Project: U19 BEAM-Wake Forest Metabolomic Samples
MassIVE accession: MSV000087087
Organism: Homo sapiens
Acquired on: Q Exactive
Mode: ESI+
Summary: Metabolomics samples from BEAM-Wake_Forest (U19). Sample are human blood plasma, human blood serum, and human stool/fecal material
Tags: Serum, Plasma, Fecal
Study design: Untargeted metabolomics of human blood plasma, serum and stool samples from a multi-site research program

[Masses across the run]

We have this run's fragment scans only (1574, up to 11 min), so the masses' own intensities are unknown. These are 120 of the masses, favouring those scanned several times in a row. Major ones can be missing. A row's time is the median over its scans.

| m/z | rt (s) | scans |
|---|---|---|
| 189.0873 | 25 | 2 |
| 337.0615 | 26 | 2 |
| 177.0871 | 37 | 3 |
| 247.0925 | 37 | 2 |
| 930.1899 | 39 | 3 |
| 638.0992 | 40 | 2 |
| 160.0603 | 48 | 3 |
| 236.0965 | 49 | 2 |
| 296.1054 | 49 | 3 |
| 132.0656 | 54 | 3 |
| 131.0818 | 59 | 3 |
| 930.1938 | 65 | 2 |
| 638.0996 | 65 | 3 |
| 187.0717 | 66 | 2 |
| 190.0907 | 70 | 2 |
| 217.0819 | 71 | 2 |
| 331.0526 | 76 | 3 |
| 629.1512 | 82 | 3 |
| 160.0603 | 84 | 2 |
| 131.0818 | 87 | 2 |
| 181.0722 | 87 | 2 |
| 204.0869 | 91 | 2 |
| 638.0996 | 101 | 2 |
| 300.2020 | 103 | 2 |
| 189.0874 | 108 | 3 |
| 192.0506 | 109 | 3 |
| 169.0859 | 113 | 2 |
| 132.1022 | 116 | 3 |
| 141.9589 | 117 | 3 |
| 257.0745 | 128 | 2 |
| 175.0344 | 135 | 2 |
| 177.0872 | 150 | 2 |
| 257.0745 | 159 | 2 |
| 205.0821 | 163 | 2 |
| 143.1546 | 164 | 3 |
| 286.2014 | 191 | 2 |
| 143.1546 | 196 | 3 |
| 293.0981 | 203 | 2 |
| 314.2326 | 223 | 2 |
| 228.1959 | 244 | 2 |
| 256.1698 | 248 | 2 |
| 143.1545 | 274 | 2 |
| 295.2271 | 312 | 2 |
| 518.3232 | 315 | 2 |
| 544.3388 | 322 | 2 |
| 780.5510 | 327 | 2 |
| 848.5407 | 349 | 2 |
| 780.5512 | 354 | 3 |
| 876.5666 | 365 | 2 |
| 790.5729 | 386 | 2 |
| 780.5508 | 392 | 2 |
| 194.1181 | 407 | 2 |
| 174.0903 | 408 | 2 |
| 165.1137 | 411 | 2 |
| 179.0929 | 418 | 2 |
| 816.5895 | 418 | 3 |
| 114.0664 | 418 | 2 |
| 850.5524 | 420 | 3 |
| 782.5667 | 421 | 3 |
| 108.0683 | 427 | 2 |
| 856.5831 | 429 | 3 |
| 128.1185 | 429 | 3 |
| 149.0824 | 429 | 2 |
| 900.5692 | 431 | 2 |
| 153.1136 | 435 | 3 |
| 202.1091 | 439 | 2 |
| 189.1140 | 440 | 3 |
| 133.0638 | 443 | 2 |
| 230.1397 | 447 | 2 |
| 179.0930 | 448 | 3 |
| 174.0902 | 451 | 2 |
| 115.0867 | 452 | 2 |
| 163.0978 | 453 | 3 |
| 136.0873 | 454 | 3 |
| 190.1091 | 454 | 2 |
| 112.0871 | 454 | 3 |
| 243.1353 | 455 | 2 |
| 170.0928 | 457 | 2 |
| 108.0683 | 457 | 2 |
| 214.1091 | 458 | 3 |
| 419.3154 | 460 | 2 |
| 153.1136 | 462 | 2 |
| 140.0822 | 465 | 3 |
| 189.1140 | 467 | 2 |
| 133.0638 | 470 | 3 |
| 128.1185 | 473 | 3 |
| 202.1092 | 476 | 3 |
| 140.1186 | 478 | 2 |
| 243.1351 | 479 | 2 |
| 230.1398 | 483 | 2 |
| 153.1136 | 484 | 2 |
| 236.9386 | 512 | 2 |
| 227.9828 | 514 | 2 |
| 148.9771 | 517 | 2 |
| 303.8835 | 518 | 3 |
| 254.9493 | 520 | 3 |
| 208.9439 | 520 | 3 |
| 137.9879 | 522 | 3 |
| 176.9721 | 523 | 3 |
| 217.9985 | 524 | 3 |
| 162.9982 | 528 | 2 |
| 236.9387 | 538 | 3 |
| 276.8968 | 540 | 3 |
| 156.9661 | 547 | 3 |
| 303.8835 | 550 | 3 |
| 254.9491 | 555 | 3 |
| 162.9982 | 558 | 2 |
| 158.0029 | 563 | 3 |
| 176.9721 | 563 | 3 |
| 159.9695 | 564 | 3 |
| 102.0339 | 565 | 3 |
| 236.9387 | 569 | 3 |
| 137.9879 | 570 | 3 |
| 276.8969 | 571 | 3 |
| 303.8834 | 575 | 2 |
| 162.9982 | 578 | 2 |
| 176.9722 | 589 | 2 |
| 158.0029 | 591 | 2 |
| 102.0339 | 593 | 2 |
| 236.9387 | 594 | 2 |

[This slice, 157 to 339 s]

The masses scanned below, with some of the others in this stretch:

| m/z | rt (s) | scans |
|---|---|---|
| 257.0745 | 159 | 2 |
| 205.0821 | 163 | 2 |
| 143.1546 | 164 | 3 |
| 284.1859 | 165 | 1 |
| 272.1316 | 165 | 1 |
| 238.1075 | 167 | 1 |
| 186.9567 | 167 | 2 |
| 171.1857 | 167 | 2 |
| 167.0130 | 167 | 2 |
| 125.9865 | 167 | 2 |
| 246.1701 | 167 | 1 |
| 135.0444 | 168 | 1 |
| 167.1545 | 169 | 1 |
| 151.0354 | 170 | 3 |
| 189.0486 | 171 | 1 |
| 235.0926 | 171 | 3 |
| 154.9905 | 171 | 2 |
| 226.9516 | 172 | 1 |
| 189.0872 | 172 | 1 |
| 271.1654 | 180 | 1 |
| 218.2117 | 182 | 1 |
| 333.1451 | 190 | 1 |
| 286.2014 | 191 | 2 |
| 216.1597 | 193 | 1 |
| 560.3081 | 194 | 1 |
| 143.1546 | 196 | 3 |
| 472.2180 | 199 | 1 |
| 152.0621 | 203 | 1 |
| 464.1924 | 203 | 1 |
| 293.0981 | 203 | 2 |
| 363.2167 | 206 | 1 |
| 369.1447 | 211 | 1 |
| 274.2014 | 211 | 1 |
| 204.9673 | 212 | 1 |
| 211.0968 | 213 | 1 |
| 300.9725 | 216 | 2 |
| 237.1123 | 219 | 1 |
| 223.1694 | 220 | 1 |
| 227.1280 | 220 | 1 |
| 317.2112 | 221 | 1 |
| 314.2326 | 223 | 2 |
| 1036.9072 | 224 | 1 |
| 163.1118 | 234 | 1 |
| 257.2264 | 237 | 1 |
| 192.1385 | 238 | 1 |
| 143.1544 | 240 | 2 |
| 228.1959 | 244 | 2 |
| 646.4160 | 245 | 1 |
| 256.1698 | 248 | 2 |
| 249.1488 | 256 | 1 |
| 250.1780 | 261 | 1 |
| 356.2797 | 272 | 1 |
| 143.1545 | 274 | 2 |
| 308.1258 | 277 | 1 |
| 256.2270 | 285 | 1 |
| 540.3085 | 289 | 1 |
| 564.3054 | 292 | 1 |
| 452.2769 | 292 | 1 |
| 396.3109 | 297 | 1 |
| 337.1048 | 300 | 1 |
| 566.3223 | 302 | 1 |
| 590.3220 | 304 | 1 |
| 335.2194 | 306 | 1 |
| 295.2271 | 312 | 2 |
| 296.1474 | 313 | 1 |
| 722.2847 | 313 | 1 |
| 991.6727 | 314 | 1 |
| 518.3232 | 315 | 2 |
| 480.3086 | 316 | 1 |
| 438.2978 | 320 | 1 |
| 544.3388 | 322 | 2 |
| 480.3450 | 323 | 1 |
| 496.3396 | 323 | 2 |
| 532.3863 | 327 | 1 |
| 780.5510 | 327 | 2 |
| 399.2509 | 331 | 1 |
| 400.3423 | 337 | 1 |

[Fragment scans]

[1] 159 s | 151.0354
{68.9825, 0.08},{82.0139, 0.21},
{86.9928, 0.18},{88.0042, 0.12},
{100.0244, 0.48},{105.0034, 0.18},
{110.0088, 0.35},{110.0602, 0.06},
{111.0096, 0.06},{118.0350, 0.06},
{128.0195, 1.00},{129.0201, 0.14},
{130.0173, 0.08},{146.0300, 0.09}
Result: Reads as magnesium adduct ion (MgC5H7N2O2+). Confidence 0.79.

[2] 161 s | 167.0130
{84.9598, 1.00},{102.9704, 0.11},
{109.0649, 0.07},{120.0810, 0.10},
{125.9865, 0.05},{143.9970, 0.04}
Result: Reads as calcium adduct ion (CaC5H7N2O2+). Confidence 0.54.

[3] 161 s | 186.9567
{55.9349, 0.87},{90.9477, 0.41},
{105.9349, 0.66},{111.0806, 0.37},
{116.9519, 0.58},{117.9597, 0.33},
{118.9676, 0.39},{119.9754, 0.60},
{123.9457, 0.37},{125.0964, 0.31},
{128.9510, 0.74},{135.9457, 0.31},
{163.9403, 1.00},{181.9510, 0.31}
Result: Reads as inorganic or metal-containing ion. Confidence 0.80.

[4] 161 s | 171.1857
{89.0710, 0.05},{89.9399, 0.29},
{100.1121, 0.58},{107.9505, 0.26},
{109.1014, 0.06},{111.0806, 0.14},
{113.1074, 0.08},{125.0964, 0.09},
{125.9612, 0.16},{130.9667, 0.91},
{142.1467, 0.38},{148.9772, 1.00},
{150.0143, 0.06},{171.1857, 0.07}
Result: Composition C10H23N2+; not identified further. This scan alone may not settle the call. Much of the strong signal is not assigned to this ion.

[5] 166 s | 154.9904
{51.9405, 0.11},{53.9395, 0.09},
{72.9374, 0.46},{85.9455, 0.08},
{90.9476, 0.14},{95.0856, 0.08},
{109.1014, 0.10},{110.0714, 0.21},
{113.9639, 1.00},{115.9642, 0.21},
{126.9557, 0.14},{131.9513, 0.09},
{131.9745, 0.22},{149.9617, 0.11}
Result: Reads as inorganic or metal-containing ion. Confidence 0.80.

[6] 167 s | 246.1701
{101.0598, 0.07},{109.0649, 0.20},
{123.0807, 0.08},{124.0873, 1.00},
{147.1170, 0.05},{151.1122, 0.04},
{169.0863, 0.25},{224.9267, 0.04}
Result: Ion C12H24NO4+, likely [M+NH4]+ of C12H20O4; structure open.

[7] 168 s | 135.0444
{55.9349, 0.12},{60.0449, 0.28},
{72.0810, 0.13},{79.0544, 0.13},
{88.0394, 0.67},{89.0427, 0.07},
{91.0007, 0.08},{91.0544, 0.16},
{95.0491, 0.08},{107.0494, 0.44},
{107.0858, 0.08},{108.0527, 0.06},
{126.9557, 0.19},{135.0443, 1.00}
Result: Composition C8H7O2+; not identified further. May be an in-source fragment.

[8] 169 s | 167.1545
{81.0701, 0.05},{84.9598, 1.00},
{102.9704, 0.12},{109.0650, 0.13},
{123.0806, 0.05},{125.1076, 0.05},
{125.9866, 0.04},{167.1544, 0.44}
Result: Best ion formula, uncertain: C10H19N2+. This spectrum alone may not be enough to confirm it. Much of the strong signal is not assigned to this ion.

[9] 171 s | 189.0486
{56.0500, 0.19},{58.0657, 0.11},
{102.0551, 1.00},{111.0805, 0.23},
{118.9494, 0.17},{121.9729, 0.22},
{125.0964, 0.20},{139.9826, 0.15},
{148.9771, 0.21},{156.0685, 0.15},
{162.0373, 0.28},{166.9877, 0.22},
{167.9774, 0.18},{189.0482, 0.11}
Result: Best ion formula, uncertain: C10H9N2S+. This scan alone may not settle the call. Much of the strong signal is not assigned to this ion.

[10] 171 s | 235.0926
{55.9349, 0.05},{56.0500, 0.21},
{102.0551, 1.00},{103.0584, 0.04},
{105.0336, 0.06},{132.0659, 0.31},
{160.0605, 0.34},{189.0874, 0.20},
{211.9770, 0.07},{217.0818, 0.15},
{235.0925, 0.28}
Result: [M+H]+ of C8H14N2O6, probably Ethylenediaminetriacetic acid, O=C(O)CNCCN(CC(=O)O)CC(=O)O. Confidence 0.70. Likely class: Carboxylic acids and derivatives.
Ranked candidates for C8H14N2O6 [M+H]+:
- Ethylenediaminetriacetic acid, O=C(O)CNCCN(CC(=O)O)CC(=O)O: 70%
- other: 30%
Peaks:
- 235.0925 C8H15N2O6+ precursor
- 217.0818 C8H13N2O5+ (loss of H2O)
- 189.0874 C7H13N2O4+ (loss of CH2O2)
- 160.0605 C6H10NO4+ (*CCN(CC(=O)O)CC(=O)O)
- 132.0659 C5H10NO3+
- 105.0336 C7H5O+
- 102.0551 C4H8NO2+ (*CCNCC(=O)O)
- 56.0500 C3H6N+

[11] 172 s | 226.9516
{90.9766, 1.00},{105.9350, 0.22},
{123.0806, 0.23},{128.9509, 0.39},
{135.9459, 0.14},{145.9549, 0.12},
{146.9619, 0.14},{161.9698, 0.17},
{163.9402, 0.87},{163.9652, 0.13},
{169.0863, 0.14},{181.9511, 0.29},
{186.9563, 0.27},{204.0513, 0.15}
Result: Reads as salt cluster ion. Confidence 0.80.

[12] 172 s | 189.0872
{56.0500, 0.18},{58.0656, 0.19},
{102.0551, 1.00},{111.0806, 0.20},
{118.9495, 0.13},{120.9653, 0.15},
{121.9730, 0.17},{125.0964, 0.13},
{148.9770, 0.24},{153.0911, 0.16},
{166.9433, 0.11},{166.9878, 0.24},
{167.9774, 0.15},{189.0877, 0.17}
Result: Composition C7H13N2O4+; not identified further. May be an in-source fragment.

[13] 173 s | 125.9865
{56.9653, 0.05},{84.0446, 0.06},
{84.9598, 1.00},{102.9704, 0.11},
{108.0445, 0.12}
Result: Reads as calcium adduct ion (CaC3H4NO2+). Confidence 0.65.

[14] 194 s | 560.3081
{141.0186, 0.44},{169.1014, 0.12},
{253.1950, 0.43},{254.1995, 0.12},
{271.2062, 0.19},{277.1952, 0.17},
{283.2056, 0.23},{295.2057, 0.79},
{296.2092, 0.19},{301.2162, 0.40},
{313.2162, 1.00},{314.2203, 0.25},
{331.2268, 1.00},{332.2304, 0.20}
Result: Ion C27H46NO11+, likely [M+NH4]+ of C27H42O11; structure open. Confidence 0.91.
Ranked candidates for C27H42O11 [M+NH4]+:
- CC12CCC(OC3OC(C(=O)O)C(O)C(O)C3O)CC1CCC1C2C(O)CC2(C)C1CCC2(O)C(=O)CO: 12%
- Cortolone-3-glucuronide, CC12CC(OC3OC(C(=O)O)C(O)C(O)C3O)CCC1CCC1C2C(=O)CC2(C)C1CCC2(O)C(O)CO: 9%
- other: 79%
Peaks:
- 331.2268 C21H31O3+
- 301.2162 C20H29O2+
- 295.2057 C21H27O+
- 283.2056 C20H27O+
- 277.1952 C21H25+
- 271.2062 C19H27O+
- 253.1950 C19H25+
- 169.1014 C13H13+
- 141.0186 C6H5O4+

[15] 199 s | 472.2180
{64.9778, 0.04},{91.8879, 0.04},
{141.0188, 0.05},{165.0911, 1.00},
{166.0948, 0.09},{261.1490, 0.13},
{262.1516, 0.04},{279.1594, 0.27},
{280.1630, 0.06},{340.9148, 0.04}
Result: Composition C22H34NO10+; not identified further. Another ion of the same compound would help confirm this. Confidence 0.91.
Peaks:
- 279.1594 C16H23O4+
- 261.1490 C16H21O3+
- 165.0911 C10H13O2+
- 141.0188 C6H5O4+

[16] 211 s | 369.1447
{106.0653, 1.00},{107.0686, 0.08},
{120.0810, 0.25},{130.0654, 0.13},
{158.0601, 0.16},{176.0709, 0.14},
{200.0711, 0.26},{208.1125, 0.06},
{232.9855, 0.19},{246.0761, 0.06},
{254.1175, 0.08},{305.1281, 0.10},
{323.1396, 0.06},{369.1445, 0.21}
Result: Ion C20H21N2O5+, likely [M+H]+ of C20H20N2O5; structure open. Confidence 0.98. Likely class: Carboxylic acids and derivatives.
Ranked candidates for C20H20N2O5 [M+H]+:
- O=C(O)CC(N=Cc1ccccc1)C(=O)NC(Cc1ccccc1)C(=O)O (in silico): 13%
- O=C(O)CC1NC(c2ccccc2)N(C(Cc2ccccc2)C(=O)O)C1=O (in silico): 5%
- other: 82%
Peaks:
- 369.1445 C20H21N2O5+ precursor
- 323.1396 C19H19N2O3+ (loss of CH2O2)
- 305.1281 C19H17N2O2+ (loss of CH2O2 + H2O)
- 254.1175 C16H16NO2+
- 246.0761 C13H12NO4+
- 208.1125 C15H14N+
- 200.0711 C12H10NO2+
- 176.0709 C10H10NO2+
- 158.0601 C10H8NO+
- 130.0654 C9H8N+
- 120.0810 C8H10N+
- 106.0653 C7H8N+

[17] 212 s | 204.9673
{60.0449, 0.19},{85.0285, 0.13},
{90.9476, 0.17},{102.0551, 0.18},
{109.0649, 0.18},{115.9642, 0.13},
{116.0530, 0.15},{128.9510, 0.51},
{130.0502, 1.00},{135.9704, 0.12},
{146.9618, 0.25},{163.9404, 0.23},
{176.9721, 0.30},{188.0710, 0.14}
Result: Reads as iron adduct ion (FeC4H7NO5+). Confidence 0.91.

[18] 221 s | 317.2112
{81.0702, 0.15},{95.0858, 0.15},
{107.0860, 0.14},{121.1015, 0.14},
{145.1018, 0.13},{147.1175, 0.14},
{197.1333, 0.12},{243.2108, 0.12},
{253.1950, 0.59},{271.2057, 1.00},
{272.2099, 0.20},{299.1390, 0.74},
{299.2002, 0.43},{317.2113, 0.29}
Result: Composition C20H29O3+; not identified further. Confidence 0.99.
Ranked candidates:
- CC1(C(=O)O)CCCC2(C)C1CCC13CC(CCC21)C1(CO)OC31 as [M+H-H2O]+: 20%
- C=C1CC23CCC1CC2C1(C)CCCC2(C)C(=O)OC(C21)C3O as [M+H]+: 4%
- other: 76%
Peaks:
- 317.2113 C20H29O3+ precursor
- 299.2002 C20H27O2+ (loss of H2O)
- 271.2057 C19H27O+ (loss of CH2O2)
- 253.1950 C19H25+ (loss of CH2O2 + H2O)
- 243.2108 C18H27+ (loss of C2H2O3)
- 197.1333 C15H17+
- 147.1175 C11H15+
- 145.1018 C11H13+
- 121.1015 C9H13+
- 107.0860 C8H11+
- 95.0858 C7H11+
- 81.0702 C6H9+

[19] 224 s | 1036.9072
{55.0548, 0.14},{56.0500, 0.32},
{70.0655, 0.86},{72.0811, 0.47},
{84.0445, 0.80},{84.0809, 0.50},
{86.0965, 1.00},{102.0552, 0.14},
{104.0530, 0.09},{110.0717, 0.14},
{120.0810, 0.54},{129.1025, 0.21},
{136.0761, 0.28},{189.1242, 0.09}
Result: Fragments with one fitting formula: 136.0761 C8H10NO+, 129.1025 C6H13N2O+, 120.0810 C8H10N+, 110.0717 C5H8N3+, 102.0552 C4H8NO2+, 86.0965 C5H12N+, 84.0809 C5H10N+, 84.0445 C4H6NO+, 72.0811 C4H10N+, 70.0655 C4H8N+, 56.0500 C3H6N+, 55.0548 C4H7+. Often a marker: 136.0761 (tyrosine immonium), 120.0810 (phenylalanine immonium), 86.0965 (leucine or isoleucine immonium); isomers are possible. Formula: undetermined. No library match.

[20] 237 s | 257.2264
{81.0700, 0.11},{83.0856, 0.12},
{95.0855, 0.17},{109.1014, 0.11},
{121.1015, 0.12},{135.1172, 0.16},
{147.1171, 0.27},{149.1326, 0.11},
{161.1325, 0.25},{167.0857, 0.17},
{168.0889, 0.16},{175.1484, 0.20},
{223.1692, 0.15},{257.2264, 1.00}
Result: Composition C19H29+; not identified further. Confidence 1.00.
Ranked candidates:
- Androstane-3,17-diol, CC12CCC3C(CCC4CC(O)CCC43C)C1CCC2O as [M+H-2H2O]+: 8%
- CC12CCCC1C1CC=C3CC(O)CCC3(C)C1CC2 as [M+H-H2O]+: 8%
- CC12CCCC=C1CCC1C2CCC2(C)C(O)CCC12 as [M+H-H2O]+: 8%
- other: 76%
Peaks:
- 257.2264 C19H29+ precursor
- 175.1484 C13H19+ (loss of C6H10)
- 161.1325 C12H17+ (loss of C7H12)
- 149.1326 C11H17+
- 147.1171 C11H15+
- 135.1172 C10H15+
- 121.1015 C9H13+
- 109.1014 C8H13+
- 95.0855 C7H11+
- 83.0856 C6H11+
- 81.0700 C6H9+

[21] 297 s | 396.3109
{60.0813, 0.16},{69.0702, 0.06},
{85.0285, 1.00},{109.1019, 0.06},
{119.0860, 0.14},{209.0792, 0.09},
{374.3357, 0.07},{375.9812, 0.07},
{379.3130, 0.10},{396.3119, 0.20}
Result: Composition C23H42NO4+; not identified further. Confidence 1.00. Likely class: Fatty Acyls.
Peaks:
- 396.3119 C23H42NO4+ precursor
- 119.0860 C9H11+
- 109.1019 C8H13+
- 85.0285 C4H5O2+
- 69.0702 C5H9+
- 60.0813 C3H10N+

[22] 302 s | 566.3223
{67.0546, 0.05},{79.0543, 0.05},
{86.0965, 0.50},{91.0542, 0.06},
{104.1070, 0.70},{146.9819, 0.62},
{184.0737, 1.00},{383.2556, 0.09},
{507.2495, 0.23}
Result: Composition C28H50NNaO7P+; not identified further. Confidence 0.95.
Peaks:
- 507.2495 C25H41NaO7P+ (loss of C3H9N)
- 146.9819 C2H5NaO4P+
- 104.1070 C5H14NO+
- 91.0542 C7H7+
- 86.0965 C5H12N+
- 79.0543 C6H7+
- 67.0546 C5H7+

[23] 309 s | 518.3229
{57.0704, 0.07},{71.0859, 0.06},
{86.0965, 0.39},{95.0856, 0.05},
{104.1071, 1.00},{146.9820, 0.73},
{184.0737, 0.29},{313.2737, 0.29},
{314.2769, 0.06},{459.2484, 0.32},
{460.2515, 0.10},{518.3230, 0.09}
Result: C24H50NO7P, seen as [M+Na]+: LPC 16:0. The spectrum gives chain length, not branching or attachment site. Compound class: lysophosphatidylcholine.
Peaks:
- 518.3230 C24H50NNaO7P+ precursor
- 459.2484 C21H41NaO7P+ (loss of C3H9N)
- 313.2737 C19H37O3+
- 146.9820 C2H5NaO4P+
- 104.1071 C5H14NO+
- 95.0856 C7H11+
- 86.0965 C5H12N+
- 71.0859 C5H11+
- 57.0704 C4H9+

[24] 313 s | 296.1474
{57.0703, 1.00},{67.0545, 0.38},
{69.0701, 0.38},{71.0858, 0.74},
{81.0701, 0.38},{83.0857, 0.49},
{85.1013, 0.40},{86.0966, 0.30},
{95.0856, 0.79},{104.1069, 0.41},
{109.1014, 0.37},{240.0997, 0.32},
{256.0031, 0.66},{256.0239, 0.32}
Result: Fragments with one fitting formula: 109.1014 C8H13+, 104.1069 C5H14NO+, 95.0856 C7H11+, 86.0966 C5H12N+, 85.1013 C6H13+, 83.0857 C6H11+, 81.0701 C6H9+, 71.0858 C5H11+, 69.0701 C5H9+, 67.0545 C5H7+, 57.0703 C4H9+. Often a marker: 104.1069 (choline); isomers are possible. Formula: undetermined. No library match.

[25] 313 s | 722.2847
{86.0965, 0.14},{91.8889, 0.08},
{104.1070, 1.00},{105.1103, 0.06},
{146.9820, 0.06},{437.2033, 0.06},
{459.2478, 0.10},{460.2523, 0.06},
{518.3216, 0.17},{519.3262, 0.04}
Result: Fragments with one fitting formula: 104.1070 C5H14NO+, 86.0965 C5H12N+. Often a marker: 104.1070 (choline); isomers are possible. Formula: undetermined. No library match.

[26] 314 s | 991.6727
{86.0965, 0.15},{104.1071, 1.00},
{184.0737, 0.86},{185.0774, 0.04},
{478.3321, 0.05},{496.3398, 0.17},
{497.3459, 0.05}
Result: Elutes with scan 23, and the two masses fit one molecule, C24H50NO7P, as [M+Na]+ there and [2M+H]+ here. The ion is then C48H101N2O14P2+.
Peaks:
- 496.3398 C24H51NO7P+
- 478.3321 C31H44NO3+
- 184.0737 C5H15NO4P+
- 104.1071 C5H14NO+
- 86.0965 C5H12N+

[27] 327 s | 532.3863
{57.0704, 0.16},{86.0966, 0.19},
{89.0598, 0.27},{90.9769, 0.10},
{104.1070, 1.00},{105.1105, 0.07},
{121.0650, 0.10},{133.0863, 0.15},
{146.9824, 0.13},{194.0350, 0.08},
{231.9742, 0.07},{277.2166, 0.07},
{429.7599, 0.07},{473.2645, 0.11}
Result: Composition C28H54NO8+; not identified further. Confidence 0.99. Likely class: Benzene and substituted derivatives.
Peaks:
- 277.2166 C18H29O2+
- 121.0650 C8H9O+
- 57.0704 C4H9+

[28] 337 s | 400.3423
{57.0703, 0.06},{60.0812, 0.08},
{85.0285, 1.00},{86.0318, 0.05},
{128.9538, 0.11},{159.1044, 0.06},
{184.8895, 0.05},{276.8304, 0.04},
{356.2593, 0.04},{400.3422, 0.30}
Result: Composition C23H46NO4+; not identified further. Confidence 0.97. Likely class: Fatty Acyls. This scan alone may not settle the call.
Peaks:
- 400.3422 C23H46NO4+ precursor
- 85.0285 C4H5O2+
- 60.0812 C3H10N+
- 57.0703 C4H9+

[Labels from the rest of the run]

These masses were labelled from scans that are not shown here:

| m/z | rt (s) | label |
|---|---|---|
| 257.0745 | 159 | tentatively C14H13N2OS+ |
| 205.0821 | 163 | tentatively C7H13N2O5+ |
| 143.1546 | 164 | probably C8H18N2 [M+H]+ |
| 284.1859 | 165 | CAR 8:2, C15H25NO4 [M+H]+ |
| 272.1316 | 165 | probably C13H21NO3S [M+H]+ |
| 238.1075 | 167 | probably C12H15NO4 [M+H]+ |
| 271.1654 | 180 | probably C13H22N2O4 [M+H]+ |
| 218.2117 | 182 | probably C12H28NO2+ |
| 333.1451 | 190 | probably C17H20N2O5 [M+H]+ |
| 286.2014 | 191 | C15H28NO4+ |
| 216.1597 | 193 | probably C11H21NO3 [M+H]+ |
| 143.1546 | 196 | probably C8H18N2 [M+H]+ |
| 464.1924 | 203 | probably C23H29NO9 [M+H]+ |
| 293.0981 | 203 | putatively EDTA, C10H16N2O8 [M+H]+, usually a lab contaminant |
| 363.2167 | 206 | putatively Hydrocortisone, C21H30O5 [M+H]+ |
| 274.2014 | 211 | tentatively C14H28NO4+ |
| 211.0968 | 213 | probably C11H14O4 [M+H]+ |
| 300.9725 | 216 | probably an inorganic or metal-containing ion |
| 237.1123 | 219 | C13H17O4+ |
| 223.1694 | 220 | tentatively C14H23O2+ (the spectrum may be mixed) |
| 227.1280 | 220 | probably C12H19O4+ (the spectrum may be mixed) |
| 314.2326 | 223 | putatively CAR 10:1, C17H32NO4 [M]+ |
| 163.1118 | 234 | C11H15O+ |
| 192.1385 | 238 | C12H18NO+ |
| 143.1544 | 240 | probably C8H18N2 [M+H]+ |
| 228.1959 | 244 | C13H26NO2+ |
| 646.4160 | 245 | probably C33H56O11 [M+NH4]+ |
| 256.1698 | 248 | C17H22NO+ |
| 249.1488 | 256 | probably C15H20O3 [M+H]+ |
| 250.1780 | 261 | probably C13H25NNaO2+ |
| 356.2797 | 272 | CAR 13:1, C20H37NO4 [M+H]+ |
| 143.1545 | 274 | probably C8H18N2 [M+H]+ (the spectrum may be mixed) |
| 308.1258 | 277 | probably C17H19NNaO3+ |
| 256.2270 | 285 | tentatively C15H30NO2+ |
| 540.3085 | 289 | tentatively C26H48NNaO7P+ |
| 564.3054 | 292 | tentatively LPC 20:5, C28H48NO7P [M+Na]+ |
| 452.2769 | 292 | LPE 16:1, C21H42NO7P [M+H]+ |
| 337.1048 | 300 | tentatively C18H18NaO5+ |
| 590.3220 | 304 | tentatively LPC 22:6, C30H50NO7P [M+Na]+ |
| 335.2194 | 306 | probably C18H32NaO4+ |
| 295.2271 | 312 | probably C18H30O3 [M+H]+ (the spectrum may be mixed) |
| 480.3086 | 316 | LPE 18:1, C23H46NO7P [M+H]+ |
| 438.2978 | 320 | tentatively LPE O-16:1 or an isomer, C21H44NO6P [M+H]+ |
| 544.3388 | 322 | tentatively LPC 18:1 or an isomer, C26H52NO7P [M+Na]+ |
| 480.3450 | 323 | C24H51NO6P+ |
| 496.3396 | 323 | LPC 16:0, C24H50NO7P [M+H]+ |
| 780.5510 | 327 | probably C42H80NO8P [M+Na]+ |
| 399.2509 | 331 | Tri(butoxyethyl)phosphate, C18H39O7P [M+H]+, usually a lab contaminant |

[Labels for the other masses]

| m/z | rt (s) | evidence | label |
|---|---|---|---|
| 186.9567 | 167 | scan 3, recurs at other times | probably an inorganic or metal-containing ion (perhaps background, or a peak's tail) |
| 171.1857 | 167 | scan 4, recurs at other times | probably C10H23N2+ (the spectrum may be mixed) (perhaps background, or a peak's tail) |
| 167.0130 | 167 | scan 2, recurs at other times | probably a calcium adduct ion (perhaps background, or a peak's tail) |
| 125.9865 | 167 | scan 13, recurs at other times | probably a calcium adduct ion (perhaps background, or a peak's tail) |
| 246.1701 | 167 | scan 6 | probably C12H20O4 [M+NH4]+ |
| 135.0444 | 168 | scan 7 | probably C8H7O2+ |
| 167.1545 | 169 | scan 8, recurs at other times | tentatively C10H19N2+ (the spectrum may be mixed) (perhaps background, or a peak's tail) |
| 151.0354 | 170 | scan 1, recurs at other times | probably a magnesium adduct ion (perhaps background, or a peak's tail) |
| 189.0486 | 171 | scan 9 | tentatively C10H9N2S+ (the spectrum may be mixed) |
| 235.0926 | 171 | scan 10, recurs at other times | likely Ethylenediaminetriacetic acid, C8H14N2O6 [M+H]+ (perhaps background, or a peak's tail) |
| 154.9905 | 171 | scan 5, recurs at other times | probably an inorganic or metal-containing ion (perhaps background, or a peak's tail) |
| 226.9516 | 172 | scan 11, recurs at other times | probably a salt cluster ion (perhaps background, or a peak's tail) |
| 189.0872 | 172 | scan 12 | probably C7H13N2O4+ |
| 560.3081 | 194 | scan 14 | probably C27H42O11 [M+NH4]+ |
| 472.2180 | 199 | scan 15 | probably C22H34NO10+ |
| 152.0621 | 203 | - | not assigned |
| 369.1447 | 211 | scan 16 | probably C20H20N2O5 [M+H]+ |
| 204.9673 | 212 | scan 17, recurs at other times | probably an iron adduct ion (perhaps background, or a peak's tail) |
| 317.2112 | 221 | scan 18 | C20H29O3+ |
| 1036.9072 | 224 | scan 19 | not assigned |
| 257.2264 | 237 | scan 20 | C19H29+ |
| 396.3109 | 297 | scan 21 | C23H42NO4+ |
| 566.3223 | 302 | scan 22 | C28H50NNaO7P+ |
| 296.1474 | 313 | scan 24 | not assigned |
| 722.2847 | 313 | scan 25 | not assigned |
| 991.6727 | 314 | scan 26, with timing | probably [2M+H]+ of the molecule that gives 518.3232 (putatively LPC 16:0) |
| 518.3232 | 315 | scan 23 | putatively LPC 16:0, C24H50NO7P [M+Na]+ |
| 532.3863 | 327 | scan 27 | C28H54NO8+ |
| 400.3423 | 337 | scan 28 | probably C23H46NO4+ |

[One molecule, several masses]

- At 315 s, 2 masses probably come from one molecule, putatively LPC 16:0 (C24H50NO7P): 518.3232 [M+Na]+ and 991.6727 [2M+H]+.